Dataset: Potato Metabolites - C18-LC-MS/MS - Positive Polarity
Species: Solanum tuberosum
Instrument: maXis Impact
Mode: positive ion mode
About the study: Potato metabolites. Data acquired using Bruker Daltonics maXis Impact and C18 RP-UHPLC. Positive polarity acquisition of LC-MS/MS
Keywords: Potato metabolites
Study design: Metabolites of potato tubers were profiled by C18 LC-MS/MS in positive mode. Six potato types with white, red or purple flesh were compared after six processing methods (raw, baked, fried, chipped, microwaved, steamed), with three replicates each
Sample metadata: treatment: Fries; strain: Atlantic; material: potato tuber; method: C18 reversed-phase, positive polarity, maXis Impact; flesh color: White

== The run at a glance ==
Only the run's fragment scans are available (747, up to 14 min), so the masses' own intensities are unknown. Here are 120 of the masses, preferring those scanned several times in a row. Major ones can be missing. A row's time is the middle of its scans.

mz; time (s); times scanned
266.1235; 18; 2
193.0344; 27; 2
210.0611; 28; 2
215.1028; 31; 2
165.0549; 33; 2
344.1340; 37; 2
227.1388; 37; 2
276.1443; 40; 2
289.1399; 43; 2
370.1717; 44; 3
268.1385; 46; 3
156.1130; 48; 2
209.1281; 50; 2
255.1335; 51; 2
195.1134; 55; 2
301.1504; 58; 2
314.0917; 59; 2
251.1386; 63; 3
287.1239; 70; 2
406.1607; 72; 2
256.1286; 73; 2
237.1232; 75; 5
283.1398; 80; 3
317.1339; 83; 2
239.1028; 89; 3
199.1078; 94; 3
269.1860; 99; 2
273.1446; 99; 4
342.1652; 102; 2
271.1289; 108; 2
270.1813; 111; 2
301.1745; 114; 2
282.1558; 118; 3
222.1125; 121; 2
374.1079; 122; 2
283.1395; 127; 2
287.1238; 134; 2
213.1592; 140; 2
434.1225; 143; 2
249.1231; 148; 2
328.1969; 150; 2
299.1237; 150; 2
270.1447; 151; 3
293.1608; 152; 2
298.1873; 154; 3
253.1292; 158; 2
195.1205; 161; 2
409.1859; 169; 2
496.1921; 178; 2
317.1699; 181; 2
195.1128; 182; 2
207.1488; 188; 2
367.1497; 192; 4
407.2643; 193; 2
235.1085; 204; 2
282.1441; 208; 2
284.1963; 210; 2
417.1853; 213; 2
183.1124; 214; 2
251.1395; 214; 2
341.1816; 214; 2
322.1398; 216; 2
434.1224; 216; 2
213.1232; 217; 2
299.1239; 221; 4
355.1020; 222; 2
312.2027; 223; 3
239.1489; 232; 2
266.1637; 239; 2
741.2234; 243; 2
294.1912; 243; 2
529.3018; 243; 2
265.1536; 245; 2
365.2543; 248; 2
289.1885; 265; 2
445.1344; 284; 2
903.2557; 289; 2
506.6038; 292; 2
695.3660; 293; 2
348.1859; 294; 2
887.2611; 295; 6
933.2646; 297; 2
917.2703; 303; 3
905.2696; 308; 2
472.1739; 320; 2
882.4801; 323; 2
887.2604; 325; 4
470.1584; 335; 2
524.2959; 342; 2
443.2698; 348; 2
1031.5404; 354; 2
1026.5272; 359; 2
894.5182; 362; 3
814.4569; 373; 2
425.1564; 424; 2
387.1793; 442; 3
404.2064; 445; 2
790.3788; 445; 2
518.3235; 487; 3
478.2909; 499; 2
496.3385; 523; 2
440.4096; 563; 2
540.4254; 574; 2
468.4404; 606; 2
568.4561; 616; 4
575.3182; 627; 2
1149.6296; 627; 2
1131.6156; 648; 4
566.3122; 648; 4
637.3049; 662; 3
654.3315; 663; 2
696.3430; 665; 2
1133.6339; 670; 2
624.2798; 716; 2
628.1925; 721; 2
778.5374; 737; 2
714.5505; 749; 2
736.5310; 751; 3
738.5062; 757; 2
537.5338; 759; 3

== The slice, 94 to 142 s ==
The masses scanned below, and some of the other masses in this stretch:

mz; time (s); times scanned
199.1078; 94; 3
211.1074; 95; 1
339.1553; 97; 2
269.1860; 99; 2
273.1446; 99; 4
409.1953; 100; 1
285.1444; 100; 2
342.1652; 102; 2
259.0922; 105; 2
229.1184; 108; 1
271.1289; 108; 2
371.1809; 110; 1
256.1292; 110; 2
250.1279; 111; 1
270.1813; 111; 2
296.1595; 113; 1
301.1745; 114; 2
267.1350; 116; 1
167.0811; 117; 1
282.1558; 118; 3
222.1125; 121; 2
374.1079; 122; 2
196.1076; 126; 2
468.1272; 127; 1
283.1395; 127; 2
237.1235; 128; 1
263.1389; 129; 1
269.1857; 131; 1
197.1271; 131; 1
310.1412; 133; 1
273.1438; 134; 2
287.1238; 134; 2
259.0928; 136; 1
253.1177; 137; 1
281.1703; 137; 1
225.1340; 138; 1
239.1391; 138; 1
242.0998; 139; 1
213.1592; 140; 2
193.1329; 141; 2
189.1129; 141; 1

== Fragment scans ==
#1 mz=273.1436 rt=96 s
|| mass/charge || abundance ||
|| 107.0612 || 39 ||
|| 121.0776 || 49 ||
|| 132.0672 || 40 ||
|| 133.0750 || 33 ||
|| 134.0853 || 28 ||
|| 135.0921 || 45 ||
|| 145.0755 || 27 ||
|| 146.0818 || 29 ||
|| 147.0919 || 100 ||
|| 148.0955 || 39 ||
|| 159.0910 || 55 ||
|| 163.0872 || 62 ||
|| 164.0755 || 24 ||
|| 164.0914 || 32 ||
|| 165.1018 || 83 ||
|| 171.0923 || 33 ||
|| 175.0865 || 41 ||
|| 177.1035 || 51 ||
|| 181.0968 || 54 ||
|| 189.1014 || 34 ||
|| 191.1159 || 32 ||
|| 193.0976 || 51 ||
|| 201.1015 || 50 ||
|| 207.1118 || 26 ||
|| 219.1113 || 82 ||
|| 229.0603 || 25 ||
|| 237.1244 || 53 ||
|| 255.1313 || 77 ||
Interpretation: Ion C12H21N2O5+, likely [M+H]+ of C12H20N2O5; structure open. Estimated probability 0.96. Class: Diazines.
Ranked candidates for C12H20N2O5 [M+H]+: 0.18 4-[5-(3,4-dihydroxybutyl)pyrazin-2-yl]butane-1,2,3-triol, OCC(O)CCc1cnc(CC(O)C(O)CO)cn1; 0.82 other
Annotated peaks: 107.0612: C6H7N2+ loss of C6H14O5; 132.0672: C8H8N2+•; 133.0750: C8H9N2+; 135.0921: C8H11N2+ loss of C4H10O5; 145.0755: C9H9N2+; 146.0818: C6H12NO3+ loss of C6H9NO2; 147.0919: C9H11N2+; 159.0910: C10H11N2+; 163.0872: C9H11N2O+; 164.0914: C6H14NO4+ loss of C6H7NO; 165.1018: C9H13N2O+ loss of C3H8O4; 171.0923: C11H11N2+; 175.0865: C10H11N2O+; 177.1035: C10H13N2O+; 181.0968: C9H13N2O2+ loss of C3H8O3; 189.1014: C11H13N2O+; 193.0976: C10H13N2O2+; 201.1015: C12H13N2O+; 207.1118: C11H15N2O2+; 219.1113: C12H15N2O2+ loss of 3 H2O; 237.1244: C12H17N2O3+ loss of 2 H2O

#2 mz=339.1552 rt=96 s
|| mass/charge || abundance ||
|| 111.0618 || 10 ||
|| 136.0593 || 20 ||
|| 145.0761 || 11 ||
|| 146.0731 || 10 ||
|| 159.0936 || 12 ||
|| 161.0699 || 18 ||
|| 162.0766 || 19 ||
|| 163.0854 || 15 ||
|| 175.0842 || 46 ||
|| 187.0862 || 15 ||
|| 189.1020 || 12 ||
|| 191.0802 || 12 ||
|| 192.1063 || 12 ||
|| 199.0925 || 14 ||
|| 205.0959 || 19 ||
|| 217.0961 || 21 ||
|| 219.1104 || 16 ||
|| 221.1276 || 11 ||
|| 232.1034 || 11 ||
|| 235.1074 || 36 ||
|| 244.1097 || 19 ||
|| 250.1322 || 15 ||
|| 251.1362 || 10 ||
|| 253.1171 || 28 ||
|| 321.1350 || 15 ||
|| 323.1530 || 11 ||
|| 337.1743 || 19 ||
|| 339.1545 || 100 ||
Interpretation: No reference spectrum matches. Candidate ion formulas, none certain: C16H23N2O6+, score 0.25. Neutral losses: C6H12O6 to 159.0936.

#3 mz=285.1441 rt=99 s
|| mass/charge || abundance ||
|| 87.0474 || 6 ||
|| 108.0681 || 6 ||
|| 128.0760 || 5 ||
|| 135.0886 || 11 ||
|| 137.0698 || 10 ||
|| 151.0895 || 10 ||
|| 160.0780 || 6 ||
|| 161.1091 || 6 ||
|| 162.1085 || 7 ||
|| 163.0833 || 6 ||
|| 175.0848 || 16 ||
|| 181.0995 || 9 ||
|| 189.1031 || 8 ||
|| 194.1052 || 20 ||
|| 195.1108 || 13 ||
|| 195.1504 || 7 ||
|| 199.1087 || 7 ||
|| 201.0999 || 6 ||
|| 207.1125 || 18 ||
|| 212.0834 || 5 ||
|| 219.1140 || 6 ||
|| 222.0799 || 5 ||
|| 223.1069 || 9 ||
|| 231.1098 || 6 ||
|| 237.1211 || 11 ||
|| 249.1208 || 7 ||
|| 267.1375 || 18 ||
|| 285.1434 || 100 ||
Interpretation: Ion C13H21N2O5+, likely [M+H]+ of C13H20N2O5; structure open. Estimated probability 0.87.
Annotated peaks: 108.0681: C6H8N2+•; 137.0698: C7H9N2O+ loss of C6H12O4; 189.1031: C11H13N2O+; 194.1052: C10H14N2O2+•; 195.1504: C11H19N2O+ loss of C2H2O4; 199.1087: C9H15N2O3+ loss of C4H6O2; 207.1125: C11H15N2O2+ loss of C2H6O3; 219.1140: C12H15N2O2+; 223.1069: C11H15N2O3+ loss of C2H6O2; 285.1434: C13H21N2O5+ precursor

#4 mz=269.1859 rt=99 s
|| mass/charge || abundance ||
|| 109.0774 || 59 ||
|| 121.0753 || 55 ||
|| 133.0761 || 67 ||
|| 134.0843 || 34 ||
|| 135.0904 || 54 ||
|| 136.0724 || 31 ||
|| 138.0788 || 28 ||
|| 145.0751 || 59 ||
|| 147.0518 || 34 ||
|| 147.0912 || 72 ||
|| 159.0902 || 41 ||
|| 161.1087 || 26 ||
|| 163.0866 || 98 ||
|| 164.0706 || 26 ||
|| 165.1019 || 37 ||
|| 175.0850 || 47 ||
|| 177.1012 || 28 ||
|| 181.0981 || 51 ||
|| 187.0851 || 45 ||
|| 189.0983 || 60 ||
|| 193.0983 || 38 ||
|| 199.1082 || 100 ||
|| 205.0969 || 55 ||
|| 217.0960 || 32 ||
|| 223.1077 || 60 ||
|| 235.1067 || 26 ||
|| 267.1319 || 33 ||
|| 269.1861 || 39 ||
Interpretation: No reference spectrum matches. Candidate ion formulas, none certain: C14H25N2O3+, score 0.21.

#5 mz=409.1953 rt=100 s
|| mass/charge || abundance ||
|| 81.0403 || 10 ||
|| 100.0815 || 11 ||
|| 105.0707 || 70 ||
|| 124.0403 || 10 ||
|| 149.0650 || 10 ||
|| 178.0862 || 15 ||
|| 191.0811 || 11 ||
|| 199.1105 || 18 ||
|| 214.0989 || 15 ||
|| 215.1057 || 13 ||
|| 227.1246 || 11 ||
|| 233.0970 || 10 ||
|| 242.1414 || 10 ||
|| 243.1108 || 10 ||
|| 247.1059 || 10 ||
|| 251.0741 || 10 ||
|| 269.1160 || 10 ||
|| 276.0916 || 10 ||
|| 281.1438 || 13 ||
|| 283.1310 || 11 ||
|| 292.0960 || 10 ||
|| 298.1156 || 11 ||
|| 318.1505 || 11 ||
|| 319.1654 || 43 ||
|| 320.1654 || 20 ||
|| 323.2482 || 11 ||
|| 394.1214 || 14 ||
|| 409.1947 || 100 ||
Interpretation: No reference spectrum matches. Formula: undetermined. Low-mass fragments fit 124.0403 C6H6NO2+, 105.0707 C8H9+.

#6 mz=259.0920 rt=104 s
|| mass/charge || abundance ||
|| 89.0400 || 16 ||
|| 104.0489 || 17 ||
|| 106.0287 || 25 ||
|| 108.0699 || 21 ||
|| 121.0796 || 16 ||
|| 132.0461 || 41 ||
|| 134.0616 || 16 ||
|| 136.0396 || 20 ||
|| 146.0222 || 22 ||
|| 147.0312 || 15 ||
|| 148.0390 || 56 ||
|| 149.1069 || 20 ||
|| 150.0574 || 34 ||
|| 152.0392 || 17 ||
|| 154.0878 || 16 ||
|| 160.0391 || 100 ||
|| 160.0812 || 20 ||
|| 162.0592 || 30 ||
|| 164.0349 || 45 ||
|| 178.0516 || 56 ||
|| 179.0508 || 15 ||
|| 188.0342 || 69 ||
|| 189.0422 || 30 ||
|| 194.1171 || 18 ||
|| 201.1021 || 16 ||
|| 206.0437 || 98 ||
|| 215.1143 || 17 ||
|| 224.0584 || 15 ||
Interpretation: Ion formula C10H15N2O6+; adduct and structure open. Estimated probability 0.99.
Annotated peaks: 104.0489: C7H6N+ loss of C3H9NO6; 106.0287: C6H4NO+ loss of C4H11NO5; 136.0396: C7H6NO2+ loss of C3H9NO4; 147.0312: C8H5NO2+•; 148.0390: C8H6NO2+; 160.0391: C9H6NO2+; 164.0349: C8H6NO3+; 188.0342: C10H6NO3+; 189.0422: C10H7NO3+•; 206.0437: C10H8NO4+ loss of 2 H2O + NH3

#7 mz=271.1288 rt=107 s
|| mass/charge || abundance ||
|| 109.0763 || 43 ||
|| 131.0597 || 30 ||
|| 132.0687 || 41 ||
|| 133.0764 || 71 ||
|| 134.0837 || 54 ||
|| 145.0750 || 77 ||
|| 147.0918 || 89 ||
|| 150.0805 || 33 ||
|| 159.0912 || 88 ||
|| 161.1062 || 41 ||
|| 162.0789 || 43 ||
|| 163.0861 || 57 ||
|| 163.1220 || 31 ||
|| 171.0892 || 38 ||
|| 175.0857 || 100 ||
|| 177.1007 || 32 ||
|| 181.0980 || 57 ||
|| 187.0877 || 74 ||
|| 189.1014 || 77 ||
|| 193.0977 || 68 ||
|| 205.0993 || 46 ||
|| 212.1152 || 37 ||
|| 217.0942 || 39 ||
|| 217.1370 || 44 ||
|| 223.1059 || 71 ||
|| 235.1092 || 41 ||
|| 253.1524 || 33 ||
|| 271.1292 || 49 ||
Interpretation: Ion C12H19N2O5+, likely [M+H]+ of C12H18N2O5; structure open. Estimated probability 0.89.
Ranked candidates: 0.43 OCC(O)C=Cc1cnc(CC(O)C(O)CO)cn1 as [M+H]+; 0.06 4-[6-(2,3,4-trihydroxybutyl)pyrazin-2-yl]butane-1,2,3-triol, OCC(O)C(O)Cc1cncc(CC(O)C(O)CO)n1 as [M+H-H2O]+; 0.51 other
Annotated peaks: 109.0763: C6H9N2+ loss of C6H10O5; 131.0597: C8H7N2+; 132.0687: C8H8N2+•; 133.0764: C8H9N2+ loss of C4H10O5; 134.0837: C8H10N2+•; 145.0750: C9H9N2+; 147.0918: C9H11N2+ loss of C3H8O5; 159.0912: C10H11N2+; 161.1062: C10H13N2+ loss of C2H6O5; 162.0789: C9H10N2O+•; 163.0861: C9H11N2O+ loss of C3H8O4; 163.1220: C10H15N2+ loss of C2H4O5; 175.0857: C10H11N2O+; 181.0980: C9H13N2O2+ loss of C3H6O3; 187.0877: C11H11N2O+; 189.1014: C11H13N2O+; 193.0977: C10H13N2O2+ loss of C2H6O3; 212.1152: C10H16N2O3+•; 235.1092: C12H15N2O3+ loss of 2 H2O; 271.1292: C12H19N2O5+ precursor

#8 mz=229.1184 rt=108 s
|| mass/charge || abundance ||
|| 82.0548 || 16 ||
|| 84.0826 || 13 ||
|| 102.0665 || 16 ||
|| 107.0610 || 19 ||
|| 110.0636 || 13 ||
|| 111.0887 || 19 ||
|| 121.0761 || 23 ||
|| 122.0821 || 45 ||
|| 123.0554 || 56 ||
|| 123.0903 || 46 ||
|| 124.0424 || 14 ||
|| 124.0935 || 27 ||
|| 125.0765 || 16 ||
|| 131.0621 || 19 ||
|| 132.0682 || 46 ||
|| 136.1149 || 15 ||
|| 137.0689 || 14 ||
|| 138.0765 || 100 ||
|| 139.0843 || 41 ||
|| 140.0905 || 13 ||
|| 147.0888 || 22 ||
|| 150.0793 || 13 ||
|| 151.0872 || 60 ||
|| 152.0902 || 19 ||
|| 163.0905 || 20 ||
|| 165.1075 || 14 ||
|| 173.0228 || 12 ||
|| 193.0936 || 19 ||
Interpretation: Ion C10H17N2O4+, likely [M+H]+ of C10H16N2O4; structure open. Estimated probability 0.93.
Ranked candidates for C10H16N2O4 [M+H]+: 0.18 1-(5-ethylpyrazin-2-yl)butane-1,2,3,4-tetrol, CCc1cnc(C(O)C(O)C(O)CO)cn1; 0.14 1-(6-ethylpyrazin-2-yl)butane-1,2,3,4-tetrol, CCc1cncc(C(O)C(O)C(O)CO)n1; 0.04 1-(5,6-dimethylpyrazin-2-yl)butane-1,2,3,4-tetrol, Cc1ncc(C(O)C(O)C(O)CO)nc1C; 0.64 other
Annotated peaks: 107.0610: C6H7N2+ loss of C4H10O4; 121.0761: C7H9N2+ loss of C3H8O4; 122.0821: C4H12NO3+ loss of C6H5NO; 123.0554: C6H7N2O+ loss of C4H10O3; 132.0682: C8H8N2+•; 138.0765: C4H12NO4+ loss of C6H5N; 150.0793: C8H10N2O+•; 151.0872: C8H11N2O+ loss of C2H6O3

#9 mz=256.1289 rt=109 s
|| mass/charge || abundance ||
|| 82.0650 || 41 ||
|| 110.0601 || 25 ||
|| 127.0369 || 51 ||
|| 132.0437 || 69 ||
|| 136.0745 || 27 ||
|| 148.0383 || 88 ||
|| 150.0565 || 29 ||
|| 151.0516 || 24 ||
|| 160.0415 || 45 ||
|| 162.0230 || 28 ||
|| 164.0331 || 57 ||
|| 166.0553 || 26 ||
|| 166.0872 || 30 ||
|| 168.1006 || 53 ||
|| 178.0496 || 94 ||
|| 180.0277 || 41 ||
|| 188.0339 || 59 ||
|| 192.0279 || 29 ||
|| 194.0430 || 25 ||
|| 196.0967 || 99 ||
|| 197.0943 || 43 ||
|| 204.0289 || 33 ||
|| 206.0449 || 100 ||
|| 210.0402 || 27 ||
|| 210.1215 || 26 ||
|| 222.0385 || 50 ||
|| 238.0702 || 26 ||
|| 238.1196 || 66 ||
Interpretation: Tentative composition C11H18N3O4+.

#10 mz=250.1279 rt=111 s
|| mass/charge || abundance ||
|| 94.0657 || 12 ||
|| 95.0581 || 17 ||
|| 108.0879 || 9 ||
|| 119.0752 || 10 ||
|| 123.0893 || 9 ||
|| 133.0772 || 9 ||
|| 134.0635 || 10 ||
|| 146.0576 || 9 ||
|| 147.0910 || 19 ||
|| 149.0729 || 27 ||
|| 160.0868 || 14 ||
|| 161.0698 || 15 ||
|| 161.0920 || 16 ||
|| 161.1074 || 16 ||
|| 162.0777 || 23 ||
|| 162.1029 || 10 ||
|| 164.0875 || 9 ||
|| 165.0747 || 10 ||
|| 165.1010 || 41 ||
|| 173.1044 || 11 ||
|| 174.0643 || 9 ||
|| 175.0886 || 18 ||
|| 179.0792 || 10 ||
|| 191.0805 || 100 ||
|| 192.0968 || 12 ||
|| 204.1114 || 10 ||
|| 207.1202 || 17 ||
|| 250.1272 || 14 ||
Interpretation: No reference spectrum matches. Formula: undetermined. Low-mass fragments fit 94.0657 C6H8N+.

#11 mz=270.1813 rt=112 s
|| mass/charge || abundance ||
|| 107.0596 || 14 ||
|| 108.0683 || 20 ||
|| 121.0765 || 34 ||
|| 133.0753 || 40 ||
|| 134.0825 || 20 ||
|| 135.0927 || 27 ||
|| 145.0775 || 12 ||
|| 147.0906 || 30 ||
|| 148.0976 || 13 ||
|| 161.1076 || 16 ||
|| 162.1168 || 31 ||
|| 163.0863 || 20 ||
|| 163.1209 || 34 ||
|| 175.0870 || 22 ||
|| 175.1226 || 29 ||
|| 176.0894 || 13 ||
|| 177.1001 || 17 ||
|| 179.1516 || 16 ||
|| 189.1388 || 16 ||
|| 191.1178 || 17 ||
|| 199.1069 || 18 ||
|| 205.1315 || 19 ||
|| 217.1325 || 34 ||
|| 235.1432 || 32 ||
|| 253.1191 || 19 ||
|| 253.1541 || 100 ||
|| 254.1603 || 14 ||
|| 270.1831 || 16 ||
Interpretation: Ion C13H24N3O3+, likely [M+H]+ of C13H23N3O3; structure open. Estimated probability 0.74.
Annotated peaks: 107.0596: C6H7N2+ loss of C7H17NO3; 108.0683: C6H8N2+•; 121.0765: C7H9N2+ loss of C6H15NO3; 133.0753: C8H9N2+; 135.0927: C8H11N2+ loss of C5H13NO3; 147.0906: C9H11N2+; 148.0976: C6H14NO3+ loss of C7H10N2; 161.1076: C10H13N2+; 175.0870: C10H11N2O+; 175.1226: C11H15N2+; 189.1388: C12H17N2+; 191.1178: C11H15N2O+; 199.1069: C9H15N2O3+ loss of C4H9N; 217.1325: C13H17N2O+ loss of 2 H2O + NH3; 235.1432: C13H19N2O2+ loss of H2O + NH3; 253.1541: C13H21N2O3+ loss of NH3; 270.1831: C13H24N3O3+ precursor

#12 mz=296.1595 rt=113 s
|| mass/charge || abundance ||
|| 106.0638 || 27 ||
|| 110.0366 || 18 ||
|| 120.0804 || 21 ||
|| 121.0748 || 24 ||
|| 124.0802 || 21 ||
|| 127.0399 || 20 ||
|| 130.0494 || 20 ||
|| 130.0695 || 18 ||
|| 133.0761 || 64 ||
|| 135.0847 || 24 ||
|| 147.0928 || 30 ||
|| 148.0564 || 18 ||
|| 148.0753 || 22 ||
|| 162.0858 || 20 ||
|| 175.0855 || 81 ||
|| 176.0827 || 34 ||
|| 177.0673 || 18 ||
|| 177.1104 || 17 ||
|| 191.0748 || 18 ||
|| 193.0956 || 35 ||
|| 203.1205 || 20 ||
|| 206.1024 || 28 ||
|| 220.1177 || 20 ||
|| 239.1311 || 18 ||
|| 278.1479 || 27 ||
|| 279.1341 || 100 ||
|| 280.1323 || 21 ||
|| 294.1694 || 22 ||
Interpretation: Ion C14H22N3O4+, likely [M+H]+ of C14H21N3O4; structure open. Estimated probability 0.86.
Annotated peaks: 110.0366: C6H6O2+•; 120.0804: C8H10N+ loss of C6H12N2O4; 121.0748: C7H9N2+ loss of C7H13NO4; 127.0399: C6H7O3+ loss of C8H15N3O; 130.0494: C5H8NO3+ loss of C9H14N2O; 133.0761: C8H9N2+ loss of C6H13NO4; 147.0928: C9H11N2+ loss of C5H11NO4; 148.0753: C9H10NO+ loss of C5H12N2O3; 175.0855: C10H11N2O+ loss of C4H11NO3; 176.0827: C9H10N3O+ loss of C5H12O3; 278.1479: C14H20N3O3+ loss of H2O; 279.1341: C14H19N2O4+ loss of NH3

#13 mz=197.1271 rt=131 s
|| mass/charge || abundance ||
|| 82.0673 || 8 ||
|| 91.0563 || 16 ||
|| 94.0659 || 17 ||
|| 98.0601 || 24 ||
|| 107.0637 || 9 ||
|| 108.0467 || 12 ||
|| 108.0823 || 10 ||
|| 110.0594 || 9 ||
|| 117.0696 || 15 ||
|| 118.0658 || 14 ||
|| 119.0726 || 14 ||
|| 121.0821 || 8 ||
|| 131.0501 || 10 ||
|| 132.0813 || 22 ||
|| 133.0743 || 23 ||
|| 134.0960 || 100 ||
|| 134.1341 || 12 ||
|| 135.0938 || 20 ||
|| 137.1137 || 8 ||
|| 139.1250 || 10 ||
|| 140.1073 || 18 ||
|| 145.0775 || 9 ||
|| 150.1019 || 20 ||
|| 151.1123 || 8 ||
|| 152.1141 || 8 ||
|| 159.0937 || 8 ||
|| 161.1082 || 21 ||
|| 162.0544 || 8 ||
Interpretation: Tentative composition C10H17N2O2+. A better scan would help confirm this. Estimated probability 0.70.
Annotated peaks: 94.0659: C6H8N+ loss of C4H9NO2; 98.0601: C5H8NO+ loss of C5H9NO; 110.0594: C6H8NO+ loss of C4H9NO; 117.0696: C9H9+; 118.0658: C8H8N+; 119.0726: C8H9N+•; 132.0813: C9H10N+; 134.0960: C9H12N+ loss of CH5NO2; 140.1073: C8H14NO+ loss of C2H3NO; 161.1082: C10H13N2+ loss of 2 H2O

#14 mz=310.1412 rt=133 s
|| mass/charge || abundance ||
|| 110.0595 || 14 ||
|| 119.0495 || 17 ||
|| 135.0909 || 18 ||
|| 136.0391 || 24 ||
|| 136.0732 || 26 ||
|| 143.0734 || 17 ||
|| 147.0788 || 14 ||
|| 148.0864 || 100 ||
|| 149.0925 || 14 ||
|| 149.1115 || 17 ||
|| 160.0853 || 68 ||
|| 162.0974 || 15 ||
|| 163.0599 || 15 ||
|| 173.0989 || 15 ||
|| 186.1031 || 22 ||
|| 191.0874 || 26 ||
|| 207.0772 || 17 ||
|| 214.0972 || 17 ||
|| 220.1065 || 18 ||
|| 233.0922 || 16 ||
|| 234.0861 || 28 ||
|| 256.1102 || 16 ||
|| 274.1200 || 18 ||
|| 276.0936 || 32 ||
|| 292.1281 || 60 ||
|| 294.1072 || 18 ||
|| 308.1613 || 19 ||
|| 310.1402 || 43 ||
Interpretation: Ion C14H20N3O5+, likely [M+H]+ of C14H19N3O5; structure open. A better scan would help confirm this. Estimated probability 0.73.
Ranked candidates for C14H19N3O5 [M+H]+: 0.10 Cn1cc2cc(NCC(=O)C(O)C(O)C(O)CO)ccc2n1 (in silico); 0.90 other
Annotated peaks: 110.0595: C6H8NO+; 119.0495: C8H7O+ loss of C6H13N3O4; 135.0909: C8H11N2+ loss of C6H9NO5; 136.0391: C7H6NO2+ loss of C7H14N2O3; 143.0734: C10H9N+•; 147.0788: C8H9N3+•; 148.0864: C8H10N3+ loss of C6H10O5; 163.0599: C6H11O5+ loss of C8H9N3; 186.1031: C11H12N3+ loss of C3H8O5; 207.0772: C10H11N2O3+ loss of C4H9NO2; 214.0972: C12H12N3O+; 220.1065: C11H14N3O2+ loss of C3H6O3; 233.0922: C12H13N2O3+ loss of C2H7NO2; 234.0861: C11H12N3O3+ loss of C3H8O2; 274.1200: C14H16N3O3+ loss of 2 H2O; 292.1281: C14H18N3O4+ loss of H2O; 294.1072: C13H16N3O5+ loss of CH4; 310.1402: C14H20N3O5+ precursor

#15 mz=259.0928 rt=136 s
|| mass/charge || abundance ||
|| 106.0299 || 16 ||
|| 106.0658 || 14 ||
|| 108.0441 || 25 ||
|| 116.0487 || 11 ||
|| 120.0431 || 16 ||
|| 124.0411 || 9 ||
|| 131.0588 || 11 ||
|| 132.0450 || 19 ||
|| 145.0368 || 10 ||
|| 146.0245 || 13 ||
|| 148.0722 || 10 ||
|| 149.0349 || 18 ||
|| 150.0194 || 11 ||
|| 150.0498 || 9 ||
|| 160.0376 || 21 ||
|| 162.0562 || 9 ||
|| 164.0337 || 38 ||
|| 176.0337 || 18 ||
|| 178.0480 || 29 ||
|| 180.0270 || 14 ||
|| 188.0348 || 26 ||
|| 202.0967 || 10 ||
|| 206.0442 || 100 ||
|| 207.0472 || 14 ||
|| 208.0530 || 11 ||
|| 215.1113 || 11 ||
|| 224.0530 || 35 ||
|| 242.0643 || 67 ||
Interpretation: Ion C10H15N2O6+, likely [M+NH4]+ of C10H11NO6; structure open. Estimated probability 0.78.
Annotated peaks: 106.0299: C6H4NO+ loss of C4H11NO5; 106.0658: C7H8N+ loss of C3H7NO6; 108.0441: C6H6NO+ loss of C4H9NO5; 116.0487: C8H6N+; 120.0431: C7H6NO+ loss of C3H9NO5; 132.0450: C8H6NO+; 149.0349: C7H5N2O2+; 150.0194: C7H4NO3+; 162.0562: C9H8NO2+; 164.0337: C8H6NO3+; 176.0337: C9H6NO3+; 188.0348: C10H6NO3+; 206.0442: C10H8NO4+ loss of 2 H2O + NH3; 242.0643: C10H12NO6+ loss of NH3

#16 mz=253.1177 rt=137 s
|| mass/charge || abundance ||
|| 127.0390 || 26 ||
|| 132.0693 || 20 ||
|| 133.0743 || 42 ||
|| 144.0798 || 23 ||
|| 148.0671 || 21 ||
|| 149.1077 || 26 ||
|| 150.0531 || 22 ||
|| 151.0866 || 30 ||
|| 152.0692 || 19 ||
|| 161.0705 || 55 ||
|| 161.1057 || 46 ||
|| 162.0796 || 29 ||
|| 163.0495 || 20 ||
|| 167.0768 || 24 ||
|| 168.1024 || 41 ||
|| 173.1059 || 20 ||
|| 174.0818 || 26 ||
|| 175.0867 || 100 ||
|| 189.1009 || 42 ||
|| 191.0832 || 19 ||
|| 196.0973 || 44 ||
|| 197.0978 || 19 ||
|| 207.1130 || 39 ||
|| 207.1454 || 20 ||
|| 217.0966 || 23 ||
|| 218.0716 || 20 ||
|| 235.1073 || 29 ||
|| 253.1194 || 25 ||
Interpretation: Ion C12H17N2O4+, likely [M+H]+ of C12H16N2O4; structure open. Estimated probability 0.83.
Ranked candidates for C12H16N2O4 [M+H]+: 0.29 3-ethyl-2,5-pyrazinedipropanoic acid, CCc1nc(CCC(=O)O)cnc1CCC(=O)O; 0.03 OCC1OCCc2nc3c(nc21)CCOC3CO; 0.68 other
Annotated peaks: 127.0390: C6H7O3+ loss of C6H10N2O; 132.0693: C8H8N2+•; 144.0798: C10H10N+ loss of C2H7NO4; 149.1077: C9H13N2+ loss of C3H4O4; 151.0866: C8H11N2O+ loss of C4H6O3; 161.0705: C9H9N2O+ loss of C3H8O3; 162.0796: C9H10N2O+•; 163.0495: C8H7N2O2+ loss of C4H10O2; 168.1024: C9H14NO2+ loss of C3H3NO2; 175.0867: C10H11N2O+ loss of C2H6O3; 189.1009: C11H13N2O+ loss of CH2O2 + H2O; 196.0973: C10H14NO3+ loss of C2H3NO; 207.1130: C11H15N2O2+ loss of CH2O2; 217.0966: C12H13N2O2+ loss of 2 H2O; 235.1073: C12H15N2O3+ loss of H2O; 253.1194: C12H17N2O4+ precursor

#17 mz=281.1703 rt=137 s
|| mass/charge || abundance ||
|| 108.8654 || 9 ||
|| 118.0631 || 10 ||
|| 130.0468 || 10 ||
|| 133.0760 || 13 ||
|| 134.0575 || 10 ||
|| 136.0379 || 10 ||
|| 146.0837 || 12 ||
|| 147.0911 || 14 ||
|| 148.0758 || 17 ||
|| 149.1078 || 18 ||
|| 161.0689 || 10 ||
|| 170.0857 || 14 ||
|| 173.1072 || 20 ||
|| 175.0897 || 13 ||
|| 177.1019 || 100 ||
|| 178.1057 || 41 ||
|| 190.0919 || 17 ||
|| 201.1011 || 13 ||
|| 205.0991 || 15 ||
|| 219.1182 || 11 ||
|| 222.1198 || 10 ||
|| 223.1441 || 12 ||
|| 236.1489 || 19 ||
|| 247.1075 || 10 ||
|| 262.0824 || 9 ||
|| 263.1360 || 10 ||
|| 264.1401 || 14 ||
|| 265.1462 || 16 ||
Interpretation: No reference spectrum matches. Formula: undetermined. Neutral losses: CH3NO to 236.1489.

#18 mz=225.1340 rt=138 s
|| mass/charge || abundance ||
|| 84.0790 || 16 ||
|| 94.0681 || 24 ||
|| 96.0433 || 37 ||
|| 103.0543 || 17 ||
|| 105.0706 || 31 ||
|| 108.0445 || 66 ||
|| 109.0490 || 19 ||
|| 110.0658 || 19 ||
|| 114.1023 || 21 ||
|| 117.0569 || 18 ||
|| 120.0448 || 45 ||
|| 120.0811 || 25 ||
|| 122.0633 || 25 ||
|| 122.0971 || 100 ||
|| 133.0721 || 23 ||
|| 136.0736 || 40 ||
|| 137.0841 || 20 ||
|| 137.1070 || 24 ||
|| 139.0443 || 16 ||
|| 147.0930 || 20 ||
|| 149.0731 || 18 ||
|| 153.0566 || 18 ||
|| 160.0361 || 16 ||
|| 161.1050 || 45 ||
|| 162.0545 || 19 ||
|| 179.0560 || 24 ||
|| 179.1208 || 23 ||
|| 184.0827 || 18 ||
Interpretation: Tentative composition C10H17N4O2+. The call may need more than this one scan.

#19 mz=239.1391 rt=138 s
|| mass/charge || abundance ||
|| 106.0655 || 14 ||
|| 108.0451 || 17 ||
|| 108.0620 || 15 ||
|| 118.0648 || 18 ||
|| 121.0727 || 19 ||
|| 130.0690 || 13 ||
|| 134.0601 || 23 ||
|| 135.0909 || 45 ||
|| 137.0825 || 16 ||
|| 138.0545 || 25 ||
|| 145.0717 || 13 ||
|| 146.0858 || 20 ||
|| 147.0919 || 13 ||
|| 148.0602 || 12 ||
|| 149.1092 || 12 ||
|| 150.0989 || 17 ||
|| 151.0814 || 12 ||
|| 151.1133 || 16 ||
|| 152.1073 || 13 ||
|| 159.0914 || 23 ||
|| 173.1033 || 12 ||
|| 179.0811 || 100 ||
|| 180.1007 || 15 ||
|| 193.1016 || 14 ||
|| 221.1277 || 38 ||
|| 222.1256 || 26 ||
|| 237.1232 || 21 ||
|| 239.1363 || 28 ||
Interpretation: Tentative composition C12H19N2O3+. Estimated probability 0.63.
Annotated peaks: 106.0655: C7H8N+ loss of C5H11NO3; 108.0451: C6H6NO+ loss of C6H13NO2; 118.0648: C8H8N+ loss of C4H11NO3; 134.0601: C8H8NO+ loss of C4H11NO2; 135.0909: C8H11N2+ loss of C4H8O3; 137.0825: C8H11NO+•; 138.0545: C7H8NO2+ loss of C5H11NO; 147.0919: C9H11N2+ loss of C3H8O3; 152.1073: C9H14NO+ loss of C3H5NO2; 159.0914: C10H11N2+; 179.0811: C9H11N2O2+ loss of C3H8O; 180.1007: C10H14NO2+ loss of C2H5NO; 221.1277: C12H17N2O2+ loss of H2O; 239.1363: C12H19N2O3+ precursor

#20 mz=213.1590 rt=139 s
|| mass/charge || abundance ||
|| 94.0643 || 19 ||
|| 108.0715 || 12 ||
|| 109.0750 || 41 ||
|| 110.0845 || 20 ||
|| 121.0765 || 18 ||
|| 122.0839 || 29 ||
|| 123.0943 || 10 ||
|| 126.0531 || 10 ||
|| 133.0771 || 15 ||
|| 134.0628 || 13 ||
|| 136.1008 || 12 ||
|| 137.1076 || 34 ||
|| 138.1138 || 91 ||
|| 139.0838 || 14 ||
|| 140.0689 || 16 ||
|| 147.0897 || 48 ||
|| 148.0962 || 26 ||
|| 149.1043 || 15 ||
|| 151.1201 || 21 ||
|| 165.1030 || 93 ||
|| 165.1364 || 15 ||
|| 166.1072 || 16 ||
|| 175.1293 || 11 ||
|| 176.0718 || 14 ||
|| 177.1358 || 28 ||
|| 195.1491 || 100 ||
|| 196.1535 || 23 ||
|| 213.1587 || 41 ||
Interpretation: Tentative composition C11H21N2O2+. The call may need more than this one scan.

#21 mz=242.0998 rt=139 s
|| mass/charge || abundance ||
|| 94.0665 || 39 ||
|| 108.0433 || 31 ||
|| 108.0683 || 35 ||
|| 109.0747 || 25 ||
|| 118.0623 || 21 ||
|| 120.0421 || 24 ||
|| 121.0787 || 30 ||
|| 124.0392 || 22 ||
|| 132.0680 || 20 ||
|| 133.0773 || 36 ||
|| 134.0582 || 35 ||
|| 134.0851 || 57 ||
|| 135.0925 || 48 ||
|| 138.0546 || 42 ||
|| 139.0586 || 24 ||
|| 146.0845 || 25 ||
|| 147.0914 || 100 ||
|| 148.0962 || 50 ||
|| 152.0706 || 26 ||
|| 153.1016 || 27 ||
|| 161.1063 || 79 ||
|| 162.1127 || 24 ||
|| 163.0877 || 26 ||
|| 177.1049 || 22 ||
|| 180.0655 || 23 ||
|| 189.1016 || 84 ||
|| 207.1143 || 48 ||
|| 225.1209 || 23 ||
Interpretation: Ion formula C9H17NNaO5+; adduct and structure open. Another ion of the same compound would help confirm this. Much of the strong signal is not assigned to this ion.

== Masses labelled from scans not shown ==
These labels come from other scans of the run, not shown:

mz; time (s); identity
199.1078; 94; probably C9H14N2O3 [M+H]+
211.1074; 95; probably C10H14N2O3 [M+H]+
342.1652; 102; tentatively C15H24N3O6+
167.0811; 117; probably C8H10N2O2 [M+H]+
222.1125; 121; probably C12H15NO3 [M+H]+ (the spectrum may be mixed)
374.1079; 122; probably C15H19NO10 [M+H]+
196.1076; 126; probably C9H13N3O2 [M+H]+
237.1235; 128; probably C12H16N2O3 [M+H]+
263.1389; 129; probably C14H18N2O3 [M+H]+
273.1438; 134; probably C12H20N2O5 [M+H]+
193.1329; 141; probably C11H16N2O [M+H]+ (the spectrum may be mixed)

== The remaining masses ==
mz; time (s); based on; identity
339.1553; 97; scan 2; unlabelled
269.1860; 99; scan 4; unlabelled
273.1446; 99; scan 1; probably C12H20N2O5 [M+H]+
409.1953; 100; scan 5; unlabelled
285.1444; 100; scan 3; probably C13H20N2O5 [M+H]+
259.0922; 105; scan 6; C10H15N2O6+
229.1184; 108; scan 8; probably C10H16N2O4 [M+H]+
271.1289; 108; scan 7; probably C12H18N2O5 [M+H]+
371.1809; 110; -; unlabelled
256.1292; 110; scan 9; tentatively C11H18N3O4+
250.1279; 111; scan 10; unlabelled
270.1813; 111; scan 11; probably C13H23N3O3 [M+H]+
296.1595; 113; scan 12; probably C14H21N3O4 [M+H]+
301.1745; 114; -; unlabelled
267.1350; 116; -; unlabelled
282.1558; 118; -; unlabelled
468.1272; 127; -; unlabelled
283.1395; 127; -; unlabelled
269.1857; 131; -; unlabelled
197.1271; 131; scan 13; tentatively C10H17N2O2+
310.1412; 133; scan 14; probably C14H19N3O5 [M+H]+
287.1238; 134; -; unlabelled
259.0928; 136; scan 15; probably C10H11NO6 [M+NH4]+
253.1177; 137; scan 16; probably C12H16N2O4 [M+H]+
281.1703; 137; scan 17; unlabelled
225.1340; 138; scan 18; tentatively C10H17N4O2+
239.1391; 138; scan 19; tentatively C12H19N2O3+
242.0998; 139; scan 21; probably C9H17NNaO5+ (the spectrum may be mixed)
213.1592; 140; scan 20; tentatively C11H21N2O2+
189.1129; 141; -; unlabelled